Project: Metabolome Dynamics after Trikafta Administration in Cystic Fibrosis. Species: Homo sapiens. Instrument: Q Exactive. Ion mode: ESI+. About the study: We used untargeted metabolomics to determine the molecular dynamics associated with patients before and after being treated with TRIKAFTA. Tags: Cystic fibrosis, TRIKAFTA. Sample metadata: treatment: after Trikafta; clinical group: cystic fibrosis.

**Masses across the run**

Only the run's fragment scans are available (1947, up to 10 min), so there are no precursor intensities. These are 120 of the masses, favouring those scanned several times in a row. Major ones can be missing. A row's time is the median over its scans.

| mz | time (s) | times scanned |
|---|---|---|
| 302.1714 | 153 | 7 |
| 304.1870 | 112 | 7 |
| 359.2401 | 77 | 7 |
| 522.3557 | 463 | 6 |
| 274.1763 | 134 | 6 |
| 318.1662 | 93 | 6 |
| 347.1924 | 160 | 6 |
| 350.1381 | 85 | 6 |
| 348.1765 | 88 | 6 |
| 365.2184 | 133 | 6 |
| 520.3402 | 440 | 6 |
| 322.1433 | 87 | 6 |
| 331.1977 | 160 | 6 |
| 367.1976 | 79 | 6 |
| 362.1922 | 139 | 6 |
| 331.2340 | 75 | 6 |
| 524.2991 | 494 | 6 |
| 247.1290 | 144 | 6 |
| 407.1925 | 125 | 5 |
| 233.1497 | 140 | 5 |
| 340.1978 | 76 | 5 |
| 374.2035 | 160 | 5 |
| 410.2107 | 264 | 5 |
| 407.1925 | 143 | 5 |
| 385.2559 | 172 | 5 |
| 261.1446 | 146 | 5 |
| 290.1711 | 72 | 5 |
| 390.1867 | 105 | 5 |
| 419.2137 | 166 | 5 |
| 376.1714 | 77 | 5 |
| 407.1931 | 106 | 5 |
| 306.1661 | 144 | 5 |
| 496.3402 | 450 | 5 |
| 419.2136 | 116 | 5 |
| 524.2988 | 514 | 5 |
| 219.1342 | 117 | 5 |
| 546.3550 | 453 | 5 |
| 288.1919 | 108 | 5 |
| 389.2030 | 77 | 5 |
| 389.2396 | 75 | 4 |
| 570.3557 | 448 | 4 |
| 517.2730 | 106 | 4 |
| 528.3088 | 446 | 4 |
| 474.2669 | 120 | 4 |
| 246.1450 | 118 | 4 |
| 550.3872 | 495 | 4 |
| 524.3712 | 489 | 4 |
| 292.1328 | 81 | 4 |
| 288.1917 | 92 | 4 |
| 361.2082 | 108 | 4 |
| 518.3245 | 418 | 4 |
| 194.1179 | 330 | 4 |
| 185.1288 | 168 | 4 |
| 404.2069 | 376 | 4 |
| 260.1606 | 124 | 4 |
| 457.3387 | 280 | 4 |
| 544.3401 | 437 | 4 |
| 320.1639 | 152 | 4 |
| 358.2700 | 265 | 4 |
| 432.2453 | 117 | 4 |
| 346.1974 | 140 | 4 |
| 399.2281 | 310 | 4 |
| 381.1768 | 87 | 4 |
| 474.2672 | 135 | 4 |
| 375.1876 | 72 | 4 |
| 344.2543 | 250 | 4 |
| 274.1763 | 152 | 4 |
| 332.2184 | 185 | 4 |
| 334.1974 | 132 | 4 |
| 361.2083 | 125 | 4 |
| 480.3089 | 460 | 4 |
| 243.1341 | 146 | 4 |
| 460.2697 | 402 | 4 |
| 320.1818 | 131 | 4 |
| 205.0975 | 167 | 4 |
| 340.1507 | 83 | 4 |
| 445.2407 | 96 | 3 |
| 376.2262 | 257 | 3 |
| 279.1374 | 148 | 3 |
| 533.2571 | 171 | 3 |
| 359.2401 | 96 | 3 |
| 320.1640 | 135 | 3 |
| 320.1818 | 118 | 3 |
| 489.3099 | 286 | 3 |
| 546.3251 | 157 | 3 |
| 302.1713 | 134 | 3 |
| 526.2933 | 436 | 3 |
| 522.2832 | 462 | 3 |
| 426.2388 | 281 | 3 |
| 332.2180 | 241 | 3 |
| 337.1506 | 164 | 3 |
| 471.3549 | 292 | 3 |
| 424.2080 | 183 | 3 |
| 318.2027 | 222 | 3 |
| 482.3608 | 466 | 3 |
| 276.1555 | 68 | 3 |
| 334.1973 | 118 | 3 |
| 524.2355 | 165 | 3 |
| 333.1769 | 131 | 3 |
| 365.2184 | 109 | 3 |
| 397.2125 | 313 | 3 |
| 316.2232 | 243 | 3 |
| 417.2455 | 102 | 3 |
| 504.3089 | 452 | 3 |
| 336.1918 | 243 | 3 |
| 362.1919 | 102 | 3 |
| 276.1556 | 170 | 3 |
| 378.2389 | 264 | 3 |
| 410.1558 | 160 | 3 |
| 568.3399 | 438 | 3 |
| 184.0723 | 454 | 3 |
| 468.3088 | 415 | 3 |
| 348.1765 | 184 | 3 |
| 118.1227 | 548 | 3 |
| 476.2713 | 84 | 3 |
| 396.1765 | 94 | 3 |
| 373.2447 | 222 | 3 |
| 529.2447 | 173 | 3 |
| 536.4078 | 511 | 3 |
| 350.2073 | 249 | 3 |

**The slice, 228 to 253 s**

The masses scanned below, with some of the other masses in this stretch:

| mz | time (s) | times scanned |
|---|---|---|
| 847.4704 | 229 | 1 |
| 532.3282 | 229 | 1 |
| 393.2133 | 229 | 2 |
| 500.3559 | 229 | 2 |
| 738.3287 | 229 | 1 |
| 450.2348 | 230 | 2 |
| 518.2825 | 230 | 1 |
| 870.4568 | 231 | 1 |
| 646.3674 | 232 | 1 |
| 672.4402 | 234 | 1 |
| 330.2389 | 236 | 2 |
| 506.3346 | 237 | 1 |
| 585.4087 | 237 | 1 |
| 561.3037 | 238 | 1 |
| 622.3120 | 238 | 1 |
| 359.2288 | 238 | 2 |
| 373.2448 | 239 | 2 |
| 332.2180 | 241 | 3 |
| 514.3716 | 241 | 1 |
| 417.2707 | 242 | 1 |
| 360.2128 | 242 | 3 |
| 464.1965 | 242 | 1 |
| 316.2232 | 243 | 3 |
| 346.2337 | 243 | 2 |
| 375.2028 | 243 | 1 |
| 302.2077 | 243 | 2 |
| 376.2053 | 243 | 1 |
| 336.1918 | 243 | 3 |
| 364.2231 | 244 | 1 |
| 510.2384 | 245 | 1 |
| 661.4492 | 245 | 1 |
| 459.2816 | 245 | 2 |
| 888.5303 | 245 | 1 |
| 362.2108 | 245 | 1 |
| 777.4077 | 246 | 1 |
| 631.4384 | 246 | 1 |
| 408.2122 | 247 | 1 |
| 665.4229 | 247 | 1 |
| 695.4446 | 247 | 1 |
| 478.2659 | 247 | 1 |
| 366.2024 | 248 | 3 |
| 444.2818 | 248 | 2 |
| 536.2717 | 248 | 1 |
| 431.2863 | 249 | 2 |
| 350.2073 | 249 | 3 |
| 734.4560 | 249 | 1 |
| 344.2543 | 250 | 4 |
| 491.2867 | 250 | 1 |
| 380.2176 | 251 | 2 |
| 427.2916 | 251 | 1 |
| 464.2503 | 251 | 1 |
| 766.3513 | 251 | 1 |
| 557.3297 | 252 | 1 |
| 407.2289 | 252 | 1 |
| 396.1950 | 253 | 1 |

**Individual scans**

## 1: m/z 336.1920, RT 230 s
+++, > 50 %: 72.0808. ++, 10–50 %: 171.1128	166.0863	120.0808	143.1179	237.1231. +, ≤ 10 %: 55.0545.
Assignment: Tentatively Ala-Val-Phe, CC(N)C(=O)NC(C(=O)NC(Cc1ccccc1)C(=O)O)C(C)C or a related isomer (C17H25N3O4, [M+H]+).
Ranked candidates for C17H25N3O4 [M+H]+:
  Ala-Val-Phe, CC(N)C(=O)NC(C(=O)NC(Cc1ccccc1)C(=O)O)C(C)C, p=0.25
  Val-Ala-Phe, CC(NC(=O)C(N)C(C)C)C(=O)NC(Cc1ccccc1)C(=O)O, p=0.07
  something else, p=0.68
Annotated peaks:
  55.0545 C4H7+
  72.0808 C4H10N+
  120.0808 C8H10N+
  143.1179 C7H15N2O+
  166.0863 C9H12NO2+
  171.1128 C8H15N2O2+
  237.1231 C12H17N2O3+ (loss of C5H9NO)

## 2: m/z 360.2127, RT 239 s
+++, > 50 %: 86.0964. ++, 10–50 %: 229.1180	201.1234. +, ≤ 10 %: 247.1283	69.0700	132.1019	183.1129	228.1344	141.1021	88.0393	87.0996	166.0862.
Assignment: C16H30N3O6+; most likely C16H29N3O6 as [M+H]+. No structure assigned.
Ranked candidates for C16H29N3O6 [M+H]+:
  Ile-Asp-Ile, CCC(C)C(N)C(=O)NC(CC(=O)O)C(=O)NC(C(=O)O)C(C)CC, p=0.13
  Leu-Asp-Ile, CCC(C)C(NC(=O)C(CC(=O)O)NC(=O)C(N)CC(C)C)C(=O)O, p=0.08
  Ile-Asp-Leu, CCC(C)C(N)C(=O)NC(CC(=O)O)C(=O)NC(CC(C)C)C(=O)O, p=0.06
  Leu-Asp-Leu, CC(C)CC(N)C(=O)NC(CC(=O)O)C(=O)NC(CC(C)C)C(=O)O, p=0.06
  something else, p=0.67
Annotated peaks:
  69.0700 C5H9+
  86.0964 C5H12N+
  132.1019 C6H14NO2+
  183.1129 C9H15N2O2+
  201.1234 C9H17N2O3+
  229.1180 C10H17N2O4+
  247.1283 C10H19N2O5+

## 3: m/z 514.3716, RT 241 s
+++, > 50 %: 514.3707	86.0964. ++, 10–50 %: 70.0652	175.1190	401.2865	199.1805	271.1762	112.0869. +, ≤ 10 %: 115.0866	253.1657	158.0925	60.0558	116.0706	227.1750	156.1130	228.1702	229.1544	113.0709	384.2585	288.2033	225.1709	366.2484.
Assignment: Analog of leucylleucylarginine (CC(C)CC(N)C(=O)NC(CC(C)C)C(=O)NC(CCCN=C(N)N)C(=O)O); mass difference +113.0841, +C6H11NO. That gives C24H47N7O5 ([M+H]+). Likely change: a leucine or isoleucine residue added. The formula is firmer than the structure.
Annotated peaks:
  70.0652 C4H8N+
  86.0964 C5H12N+
  112.0869 C5H10N3+
  113.0709 C5H9N2O+
  115.0866 C5H11N2O+
  116.0706 C5H10NO2+
  156.1130 C7H14N3O+
  158.0925 C6H12N3O2+
  175.1190 C6H15N4O2+
  199.1805 C11H23N2O+
  225.1709 C11H21N4O+
  227.1750 C12H23N2O2+
  228.1702 C11H22N3O2+
  229.1544 C11H21N2O3+
  271.1762 C12H23N4O3+
  288.2033 C12H26N5O3+
  401.2865 C18H37N6O4+
  514.3707 C24H48N7O5+ precursor

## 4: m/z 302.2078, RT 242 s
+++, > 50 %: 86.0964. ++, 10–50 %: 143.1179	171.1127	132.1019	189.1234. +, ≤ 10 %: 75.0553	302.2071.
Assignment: C14H28N3O4+; most likely C14H27N3O4 as [M+H]+. No structure assigned.
Ranked candidates for C14H27N3O4 [M+H]+:
  Gly-Ile-Ile, CCC(C)C(NC(=O)C(NC(=O)CN)C(C)CC)C(=O)O, p=0.17
  Gly-Leu-Ile, CCC(C)C(NC(=O)C(CC(C)C)NC(=O)CN)C(=O)O, p=0.05
  Gly-Ile-Leu, CCC(C)C(NC(=O)CN)C(=O)NC(CC(C)C)C(=O)O, p=0.04
  something else, p=0.74
Annotated peaks:
  86.0964 C5H12N+
  132.1019 C6H14NO2+
  143.1179 C7H15N2O+
  171.1127 C8H15N2O2+
  189.1234 C8H17N2O3+
  302.2071 C14H28N3O4+ precursor

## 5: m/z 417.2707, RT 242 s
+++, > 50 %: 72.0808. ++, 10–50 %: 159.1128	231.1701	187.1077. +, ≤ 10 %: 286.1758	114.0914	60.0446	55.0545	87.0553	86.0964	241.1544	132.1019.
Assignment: C19H37N4O6+; most likely C19H36N4O6 as [M+H]+. No structure assigned.
Annotated peaks:
  55.0545 C4H7+
  60.0446 C2H6NO+
  72.0808 C4H10N+
  86.0964 C5H12N+
  87.0553 C3H7N2O+
  114.0914 C6H12NO+
  159.1128 C7H15N2O2+
  187.1077 C8H15N2O3+
  231.1701 C11H23N2O3+
  286.1758 C13H24N3O4+

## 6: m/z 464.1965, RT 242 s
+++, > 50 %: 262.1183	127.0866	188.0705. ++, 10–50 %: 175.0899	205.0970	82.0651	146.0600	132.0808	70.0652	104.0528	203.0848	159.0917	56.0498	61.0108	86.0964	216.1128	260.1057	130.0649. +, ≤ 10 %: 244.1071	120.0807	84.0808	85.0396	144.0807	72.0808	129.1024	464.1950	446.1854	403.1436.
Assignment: C21H30N5O5S+; most likely C21H29N5O5S as [M+H]+. No structure assigned.
Annotated peaks:
  56.0498 C3H6N+
  61.0108 C2H5S+
  70.0652 C4H8N+
  72.0808 C4H10N+
  82.0651 C5H8N+
  84.0808 C5H10N+
  85.0396 C3H5N2O+
  86.0964 C5H12N+
  104.0528 C4H10NS+
  120.0807 C8H10N+
  127.0866 C6H11N2O+
  129.1024 C6H13N2O+
  130.0649 C9H8N+
  132.0808 C9H10N+
  144.0807 C10H10N+
  146.0600 C9H8NO+
  159.0917 C10H11N2+
  175.0899 C7H15N2OS+
  188.0705 C11H10NO2+
  205.0970 C11H13N2O2+
  216.1128 C12H14N3O+
  244.1071 C5H18N5O4S+
  260.1057 C10H18N3O3S+
  262.1183 C13H16N3O3+
  403.1436 C19H23N4O4S+ (loss of C2H7NO)
  446.1854 C21H28N5O4S+ (loss of H2O)
  464.1950 C21H30N5O5S+ precursor

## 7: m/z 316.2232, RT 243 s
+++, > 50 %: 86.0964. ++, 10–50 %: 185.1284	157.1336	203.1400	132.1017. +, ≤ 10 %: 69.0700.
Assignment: C15H30N3O4+; most likely C15H29N3O4 as [M+H]+. No structure assigned.
Ranked candidates for C15H29N3O4 [M+H]+:
  Leu-Ala-Leu, CC(C)CC(N)C(=O)NC(C)C(=O)NC(CC(C)C)C(=O)O, p=0.13
  something else, p=0.87
Annotated peaks:
  69.0700 C5H9+
  86.0964 C5H12N+
  132.1017 C6H14NO2+
  157.1336 C8H17N2O+
  185.1284 C9H17N2O2+
  203.1400 C9H19N2O3+

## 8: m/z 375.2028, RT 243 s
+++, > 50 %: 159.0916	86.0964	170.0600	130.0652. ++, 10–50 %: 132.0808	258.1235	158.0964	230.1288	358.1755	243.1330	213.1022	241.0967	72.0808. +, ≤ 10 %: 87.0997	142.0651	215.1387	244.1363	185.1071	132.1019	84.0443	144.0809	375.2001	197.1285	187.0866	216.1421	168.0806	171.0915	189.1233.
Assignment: Tentatively CC(NC(=O)C(N)Cc1c[nH]c2ccccc12)C(=O)NC(C(=O)O)C(C)C or a related isomer (C19H26N4O4, [M+H]+).
Annotated peaks:
  72.0808 C4H10N+
  84.0443 C4H6NO+
  86.0964 C5H12N+
  130.0652 C9H8N+
  132.0808 C9H10N+
  132.1019 C6H14NO2+
  142.0651 C10H8N+
  144.0809 C10H10N+
  158.0964 C11H12N+
  159.0916 C10H11N2+
  170.0600 C11H8NO+
  185.1071 C12H13N2+
  187.0866 C11H11N2O+
  197.1285 C10H17N2O2+
  213.1022 C13H13N2O+
  215.1387 C10H19N2O3+
  230.1288 C13H16N3O+
  241.0967 C14H13N2O2+
  243.1330 C11H19N2O4+
  258.1235 C14H16N3O2+
  358.1755 C19H24N3O4+ (loss of NH3)
  375.2001 C19H27N4O4+ precursor

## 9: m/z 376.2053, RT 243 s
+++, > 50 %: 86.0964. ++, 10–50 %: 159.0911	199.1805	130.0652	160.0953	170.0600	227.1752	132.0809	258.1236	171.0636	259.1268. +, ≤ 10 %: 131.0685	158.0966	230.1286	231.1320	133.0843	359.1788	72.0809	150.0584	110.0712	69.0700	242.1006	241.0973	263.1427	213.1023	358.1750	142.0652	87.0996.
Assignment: C19H27N4O4+; most likely C19H26N4O4 as [M+H]+. No structure assigned. The selected precursor is its M+1 isotope peak.

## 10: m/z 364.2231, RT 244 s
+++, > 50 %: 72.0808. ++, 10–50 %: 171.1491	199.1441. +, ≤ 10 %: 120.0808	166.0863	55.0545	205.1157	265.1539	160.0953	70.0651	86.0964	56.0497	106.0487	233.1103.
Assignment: [M+H]+ of C19H29N3O4; probably Val-Val-Phe, CC(C)C(N)C(=O)NC(C(=O)NC(Cc1ccccc1)C(=O)O)C(C)C or a near isomer. Class: Polypeptides.
Annotated peaks:
  55.0545 C4H7+
  72.0808 C4H10N+
  120.0808 C8H10N+
  166.0863 C9H12NO2+
  171.1491 C9H19N2O+
  199.1441 C10H19N2O2+

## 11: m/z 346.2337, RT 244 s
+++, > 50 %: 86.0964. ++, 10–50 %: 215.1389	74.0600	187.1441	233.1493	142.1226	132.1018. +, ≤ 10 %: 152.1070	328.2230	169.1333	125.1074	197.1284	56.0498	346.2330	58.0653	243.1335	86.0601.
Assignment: Composition C16H32N3O5+; not identified further. Class: Polypeptides.
Annotated peaks:
  56.0498 C3H6N+
  74.0600 C3H8NO+
  86.0964 C5H12N+
  125.1074 C7H13N2+
  132.1018 C6H14NO2+
  142.1226 C8H16NO+
  152.1070 C9H14NO+
  169.1333 C9H17N2O+
  187.1441 C9H19N2O2+
  197.1284 C10H17N2O2+
  215.1389 C10H19N2O3+
  233.1493 C10H21N2O4+
  328.2230 C16H30N3O4+ (loss of H2O)
  346.2330 C16H32N3O5+ precursor

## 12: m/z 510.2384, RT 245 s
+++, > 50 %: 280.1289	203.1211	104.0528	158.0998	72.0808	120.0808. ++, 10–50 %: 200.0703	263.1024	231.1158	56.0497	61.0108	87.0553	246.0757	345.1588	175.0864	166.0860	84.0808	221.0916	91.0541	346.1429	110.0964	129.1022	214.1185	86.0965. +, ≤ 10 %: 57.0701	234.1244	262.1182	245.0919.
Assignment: C23H36N5O6S+; most likely C23H35N5O6S as [M+H]+. No structure assigned.
Ranked candidates for C23H35N5O6S [M+H]+:
  CSCCC(N)C(=O)NC(C(=O)NC(CC(N)=O)C(=O)NC(Cc1ccccc1)C(=O)O)C(C)C (in silico), p=0.11
  CSCCC(NC(=O)C(N)C(C)C)C(=O)NC(CC(N)=O)C(=O)NC(Cc1ccccc1)C(=O)O (in silico), p=0.04
  something else, p=0.85
Annotated peaks:
  56.0497 C3H6N+
  57.0701 C4H9+
  61.0108 C2H5S+
  72.0808 C4H10N+
  84.0808 C5H10N+
  86.0965 C5H12N+
  87.0553 C3H7N2O+
  91.0541 C7H7+
  104.0528 C4H10NS+
  110.0964 C7H12N+
  120.0808 C8H10N+
  129.1022 C6H13N2O+
  158.0998 C8H16NS+
  166.0860 C9H12NO2+
  175.0864 C10H11N2O+
  203.1211 C9H19N2OS+
  214.1185 C9H16N3O3+
  221.0916 C11H13N2O3+
  231.1158 C10H19N2O2S+
  234.1244 C12H16N3O2+
  262.1182 C13H16N3O3+
  263.1024 C13H15N2O4+
  280.1289 C13H18N3O4+

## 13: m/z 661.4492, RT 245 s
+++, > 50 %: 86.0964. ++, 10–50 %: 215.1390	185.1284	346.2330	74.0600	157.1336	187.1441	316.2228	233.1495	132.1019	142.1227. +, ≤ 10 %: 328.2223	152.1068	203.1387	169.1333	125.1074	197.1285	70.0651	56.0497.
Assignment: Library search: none. Formula candidates: C31H61N6O9+, score 0.53. The first would be C31H60N6O9 as [M+H]+. If C31H61N6O9+: peaks explained: 346.2330 C16H32N3O5+, 328.2223 C16H30N3O4+, 316.2228 C15H30N3O4+, 233.1495 C10H21N2O4+, 215.1390 C10H19N2O3+, 187.1441 C9H19N2O2+, 185.1284 C9H17N2O2+, 157.1336 C8H17N2O+, 152.1068 C9H14NO+, 142.1227 C8H16NO+, 132.1019 C6H14NO2+, 86.0964 C5H12N+, 74.0600 C3H8NO+.

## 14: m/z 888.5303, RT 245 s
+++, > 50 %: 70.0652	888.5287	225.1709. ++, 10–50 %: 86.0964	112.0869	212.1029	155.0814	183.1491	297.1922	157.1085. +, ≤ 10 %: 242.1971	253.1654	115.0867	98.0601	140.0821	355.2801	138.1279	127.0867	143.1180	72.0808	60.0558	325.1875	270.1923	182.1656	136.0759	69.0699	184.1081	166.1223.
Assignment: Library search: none. Formula: undetermined. Small ions: 157.1085 C6H13N4O+, 155.0814 C7H11N2O2+, 140.0821 C6H10N3O+, 138.1279 C9H16N+, 115.0867 C5H11N2O+, 112.0869 C5H10N3+, 98.0601 C5H8NO+, 86.0964 C5H12N+, 70.0652 C4H8N+. Commonly read as 86.0964 (leucine or isoleucine immonium), 70.0652 (proline immonium), though other structures fit.

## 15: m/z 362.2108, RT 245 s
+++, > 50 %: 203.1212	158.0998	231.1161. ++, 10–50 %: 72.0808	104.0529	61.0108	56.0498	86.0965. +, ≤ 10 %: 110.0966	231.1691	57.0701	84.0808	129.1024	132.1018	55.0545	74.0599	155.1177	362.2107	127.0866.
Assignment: C16H32N3O4S+; most likely C16H31N3O4S as [M+H]+. No structure assigned.
Annotated peaks:
  56.0498 C3H6N+
  57.0701 C4H9+
  61.0108 C2H5S+
  72.0808 C4H10N+
  84.0808 C5H10N+
  86.0965 C5H12N+
  104.0529 C4H10NS+
  110.0966 C7H12N+
  158.0998 C8H16NS+
  203.1212 C9H19N2OS+
  231.1161 C10H19N2O2S+
  362.2107 C16H32N3O4S+ precursor

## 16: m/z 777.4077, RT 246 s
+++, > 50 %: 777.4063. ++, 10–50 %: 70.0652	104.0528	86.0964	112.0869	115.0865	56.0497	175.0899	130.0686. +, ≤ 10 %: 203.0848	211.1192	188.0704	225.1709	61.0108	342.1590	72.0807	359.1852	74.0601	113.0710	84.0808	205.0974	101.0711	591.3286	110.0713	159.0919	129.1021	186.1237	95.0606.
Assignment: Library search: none. Formula: undetermined. Small ions: 115.0865 C5H11N2O+, 113.0710 C5H9N2O+, 112.0869 C5H10N3+, 101.0711 C4H9N2O+, 86.0964 C5H12N+, 84.0808 C5H10N+, 74.0601 C3H8NO+, 72.0807 C4H10N+, 70.0652 C4H8N+, 56.0497 C3H6N+. Commonly read as 86.0964 (leucine or isoleucine immonium), 70.0652 (proline immonium), though other structures fit.

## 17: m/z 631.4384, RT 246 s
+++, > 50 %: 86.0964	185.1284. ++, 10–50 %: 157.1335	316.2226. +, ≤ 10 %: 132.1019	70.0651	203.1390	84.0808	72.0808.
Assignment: Elutes with scan 7, and the two masses fit one molecule, C15H29N3O4, as [M+H]+ there and [2M+H]+ here. The ion is then C30H59N6O8+.
Annotated peaks:
  70.0651 C4H8N+
  86.0964 C5H12N+
  132.1019 C6H14NO2+
  157.1335 C8H17N2O+
  185.1284 C9H17N2O2+
  316.2226 C15H30N3O4+

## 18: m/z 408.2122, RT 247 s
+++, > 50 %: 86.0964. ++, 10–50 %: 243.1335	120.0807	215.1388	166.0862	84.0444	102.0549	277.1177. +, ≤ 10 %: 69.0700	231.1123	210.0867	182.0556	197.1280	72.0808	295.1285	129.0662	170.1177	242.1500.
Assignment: Tentatively Ile-Glu-Phe, CCC(C)C(N)C(=O)NC(CCC(=O)O)C(=O)NC(Cc1ccccc1)C(=O)O or a related isomer (C20H29N3O6, [M+H]+).
Ranked candidates for C20H29N3O6 [M+H]+:
  Ile-Glu-Phe, CCC(C)C(N)C(=O)NC(CCC(=O)O)C(=O)NC(Cc1ccccc1)C(=O)O, p=0.34
  Leu-Glu-Phe, CC(C)CC(N)C(=O)NC(CCC(=O)O)C(=O)NC(Cc1ccccc1)C(=O)O, p=0.09
  Glu-Ile-Phe, CCC(C)C(NC(=O)C(N)CCC(=O)O)C(=O)NC(Cc1ccccc1)C(=O)O, p=0.04
  something else, p=0.53
Annotated peaks:
  69.0700 C5H9+
  84.0444 C4H6NO+
  86.0964 C5H12N+
  102.0549 C4H8NO2+
  120.0807 C8H10N+
  166.0862 C9H12NO2+
  210.0867 C9H12N3O3+
  215.1388 C10H19N2O3+
  231.1123 C13H15N2O2+
  243.1335 C11H19N2O4+
  277.1177 C14H17N2O4+

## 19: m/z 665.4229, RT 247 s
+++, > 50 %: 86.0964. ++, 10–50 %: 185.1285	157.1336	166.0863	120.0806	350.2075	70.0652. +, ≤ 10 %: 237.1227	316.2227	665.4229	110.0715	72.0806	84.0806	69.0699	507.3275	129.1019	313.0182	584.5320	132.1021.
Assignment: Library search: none. Formula candidates: C33H57N6O8+, score 0.09. Small ions: 166.0863 C9H12NO2+, 157.1336 C8H17N2O+, 120.0806 C8H10N+, 86.0964 C5H12N+, 70.0652 C4H8N+. Commonly read as 120.0806 (phenylalanine immonium), 86.0964 (leucine or isoleucine immonium), though other structures fit.

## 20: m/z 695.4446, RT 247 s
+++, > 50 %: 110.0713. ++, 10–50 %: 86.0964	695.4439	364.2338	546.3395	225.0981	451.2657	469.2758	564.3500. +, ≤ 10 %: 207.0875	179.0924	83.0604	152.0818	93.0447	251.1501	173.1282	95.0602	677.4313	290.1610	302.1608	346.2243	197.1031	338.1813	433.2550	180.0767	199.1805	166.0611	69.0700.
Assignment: C33H59N8O8+; most likely C33H58N8O8 as [M+H]+. No structure assigned.
Annotated peaks:
  83.0604 C4H7N2+
  86.0964 C5H12N+
  110.0713 C5H8N3+
  152.0818 C7H10N3O+
  207.0875 C9H11N4O2+
  225.0981 C9H13N4O3+
  451.2657 C21H35N6O5+
  469.2758 C21H37N6O6+
  546.3395 C27H44N7O5+
  564.3500 C27H46N7O6+
  695.4439 C33H59N8O8+ precursor

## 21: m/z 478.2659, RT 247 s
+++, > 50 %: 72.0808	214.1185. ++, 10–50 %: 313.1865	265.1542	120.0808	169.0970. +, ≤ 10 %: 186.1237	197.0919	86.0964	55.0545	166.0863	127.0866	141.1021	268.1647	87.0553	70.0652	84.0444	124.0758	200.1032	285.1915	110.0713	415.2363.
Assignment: C23H36N5O6+; most likely C23H35N5O6 as [M+H]+. No structure assigned.
Ranked candidates for C23H35N5O6 [M+H]+:
  CC(C)C(NC(=O)C(N)CC(N)=O)C(=O)NC(C(=O)NC(Cc1ccccc1)C(=O)O)C(C)C (in silico), p=0.17
  something else, p=0.83
Annotated peaks:
  55.0545 C4H7+
  70.0652 C4H8N+
  72.0808 C4H10N+
  86.0964 C5H12N+
  87.0553 C3H7N2O+
  120.0808 C8H10N+
  127.0866 C6H11N2O+
  141.1021 C7H13N2O+
  166.0863 C9H12NO2+
  169.0970 C8H13N2O2+
  186.1237 C8H16N3O2+
  197.0919 C9H13N2O3+
  214.1185 C9H16N3O3+
  265.1542 C14H21N2O3+
  268.1647 C13H22N3O3+
  313.1865 C14H25N4O4+

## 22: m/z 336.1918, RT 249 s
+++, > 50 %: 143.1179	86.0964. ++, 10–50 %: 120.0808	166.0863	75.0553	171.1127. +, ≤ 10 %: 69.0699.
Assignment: C17H26N3O4+; most likely C17H25N3O4 as [M+H]+. No structure assigned.
Ranked candidates for C17H25N3O4 [M+H]+:
  Gly-Ile-Phe, CCC(C)C(NC(=O)CN)C(=O)NC(Cc1ccccc1)C(=O)O, p=0.22
  Gly-Leu-Phe, CC(C)CC(NC(=O)CN)C(=O)NC(Cc1ccccc1)C(=O)O, p=0.19
  something else, p=0.59
Annotated peaks:
  69.0699 C5H9+
  75.0553 C2H7N2O+
  86.0964 C5H12N+
  120.0808 C8H10N+
  143.1179 C7H15N2O+
  166.0863 C9H12NO2+
  171.1127 C8H15N2O2+

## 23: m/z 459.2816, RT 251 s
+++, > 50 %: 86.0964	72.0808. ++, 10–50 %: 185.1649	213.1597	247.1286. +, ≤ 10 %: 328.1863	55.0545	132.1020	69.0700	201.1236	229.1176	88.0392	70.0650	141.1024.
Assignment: C21H39N4O7+; most likely C21H38N4O7 as [M+H]+. No structure assigned.
Annotated peaks:
  55.0545 C4H7+
  69.0700 C5H9+
  72.0808 C4H10N+
  86.0964 C5H12N+
  132.1020 C6H14NO2+
  185.1649 C10H21N2O+
  201.1236 C9H17N2O3+
  213.1597 C11H21N2O2+
  229.1176 C10H17N2O4+
  247.1286 C10H19N2O5+
  328.1863 C15H26N3O5+

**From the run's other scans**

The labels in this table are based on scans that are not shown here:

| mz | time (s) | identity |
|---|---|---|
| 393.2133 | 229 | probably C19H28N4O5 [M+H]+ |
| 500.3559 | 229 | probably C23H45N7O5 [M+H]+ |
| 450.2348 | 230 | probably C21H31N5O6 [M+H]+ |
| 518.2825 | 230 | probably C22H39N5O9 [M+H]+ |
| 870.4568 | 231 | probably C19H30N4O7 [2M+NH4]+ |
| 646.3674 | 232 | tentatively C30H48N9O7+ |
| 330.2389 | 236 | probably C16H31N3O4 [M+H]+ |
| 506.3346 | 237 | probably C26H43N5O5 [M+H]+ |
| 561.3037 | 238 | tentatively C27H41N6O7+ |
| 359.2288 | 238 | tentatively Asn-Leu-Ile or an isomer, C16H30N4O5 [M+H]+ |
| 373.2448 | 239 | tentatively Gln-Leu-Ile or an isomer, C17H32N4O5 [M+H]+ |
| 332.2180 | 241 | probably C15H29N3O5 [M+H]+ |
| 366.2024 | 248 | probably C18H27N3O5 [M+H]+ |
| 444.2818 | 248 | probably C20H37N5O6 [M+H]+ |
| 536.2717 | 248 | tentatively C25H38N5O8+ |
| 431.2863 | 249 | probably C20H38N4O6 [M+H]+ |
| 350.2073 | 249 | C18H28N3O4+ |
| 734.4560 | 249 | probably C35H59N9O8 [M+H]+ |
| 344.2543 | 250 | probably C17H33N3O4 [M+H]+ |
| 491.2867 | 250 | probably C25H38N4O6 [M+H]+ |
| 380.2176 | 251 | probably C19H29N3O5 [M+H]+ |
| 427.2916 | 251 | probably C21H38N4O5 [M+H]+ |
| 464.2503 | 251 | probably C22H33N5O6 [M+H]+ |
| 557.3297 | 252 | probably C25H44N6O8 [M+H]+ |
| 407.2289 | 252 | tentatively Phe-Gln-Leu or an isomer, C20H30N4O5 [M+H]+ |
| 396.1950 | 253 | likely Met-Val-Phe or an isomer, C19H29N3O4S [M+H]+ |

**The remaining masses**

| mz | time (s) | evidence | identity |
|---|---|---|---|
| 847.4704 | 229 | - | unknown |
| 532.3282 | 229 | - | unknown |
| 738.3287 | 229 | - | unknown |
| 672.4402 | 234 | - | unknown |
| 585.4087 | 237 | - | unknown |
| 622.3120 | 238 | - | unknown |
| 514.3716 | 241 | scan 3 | probably C24H47N7O5 [M+H]+ |
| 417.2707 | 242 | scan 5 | probably C19H36N4O6 [M+H]+ |
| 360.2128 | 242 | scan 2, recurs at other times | probably C16H29N3O6 [M+H]+ (perhaps background, or a peak's tail) |
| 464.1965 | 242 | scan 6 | probably C21H29N5O5S [M+H]+ |
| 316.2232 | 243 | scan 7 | probably C15H29N3O4 [M+H]+ |
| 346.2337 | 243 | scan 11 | C16H32N3O5+ |
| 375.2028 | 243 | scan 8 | tentatively CC(NC(=O)C(N)Cc1c[nH]c2ccccc12)C(=O)NC(C(=O)O)C(C)C or an isomer, C19H26N4O4 [M+H]+ |
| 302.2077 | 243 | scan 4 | probably C14H27N3O4 [M+H]+ |
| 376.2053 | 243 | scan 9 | perhaps an isotope peak of C19H27N4O4+ |
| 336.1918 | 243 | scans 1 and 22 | tentatively Ala-Val-Phe or an isomer, C17H25N3O4 [M+H]+ |
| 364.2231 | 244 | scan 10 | likely Val-Val-Phe or an isomer, C19H29N3O4 [M+H]+ |
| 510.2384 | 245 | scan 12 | probably C23H35N5O6S [M+H]+ |
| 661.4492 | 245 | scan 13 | unknown |
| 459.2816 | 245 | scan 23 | probably C21H38N4O7 [M+H]+ |
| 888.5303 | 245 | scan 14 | unknown |
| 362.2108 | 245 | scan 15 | probably C16H31N3O4S [M+H]+ |
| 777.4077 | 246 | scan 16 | unknown |
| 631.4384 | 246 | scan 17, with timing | probably [2M+H]+ of the molecule that gives 316.2232 (C15H29N3O4) |
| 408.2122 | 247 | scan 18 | tentatively Ile-Glu-Phe or an isomer, C20H29N3O6 [M+H]+ |
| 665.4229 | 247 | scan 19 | unknown |
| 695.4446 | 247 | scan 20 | probably C33H58N8O8 [M+H]+ |
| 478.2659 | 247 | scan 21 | probably C23H35N5O6 [M+H]+ |
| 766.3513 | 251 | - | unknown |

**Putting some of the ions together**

- At 243 s, 2 masses probably come from one molecule, C15H29N3O4: 316.2232 [M+H]+ and 631.4384 [2M+H]+.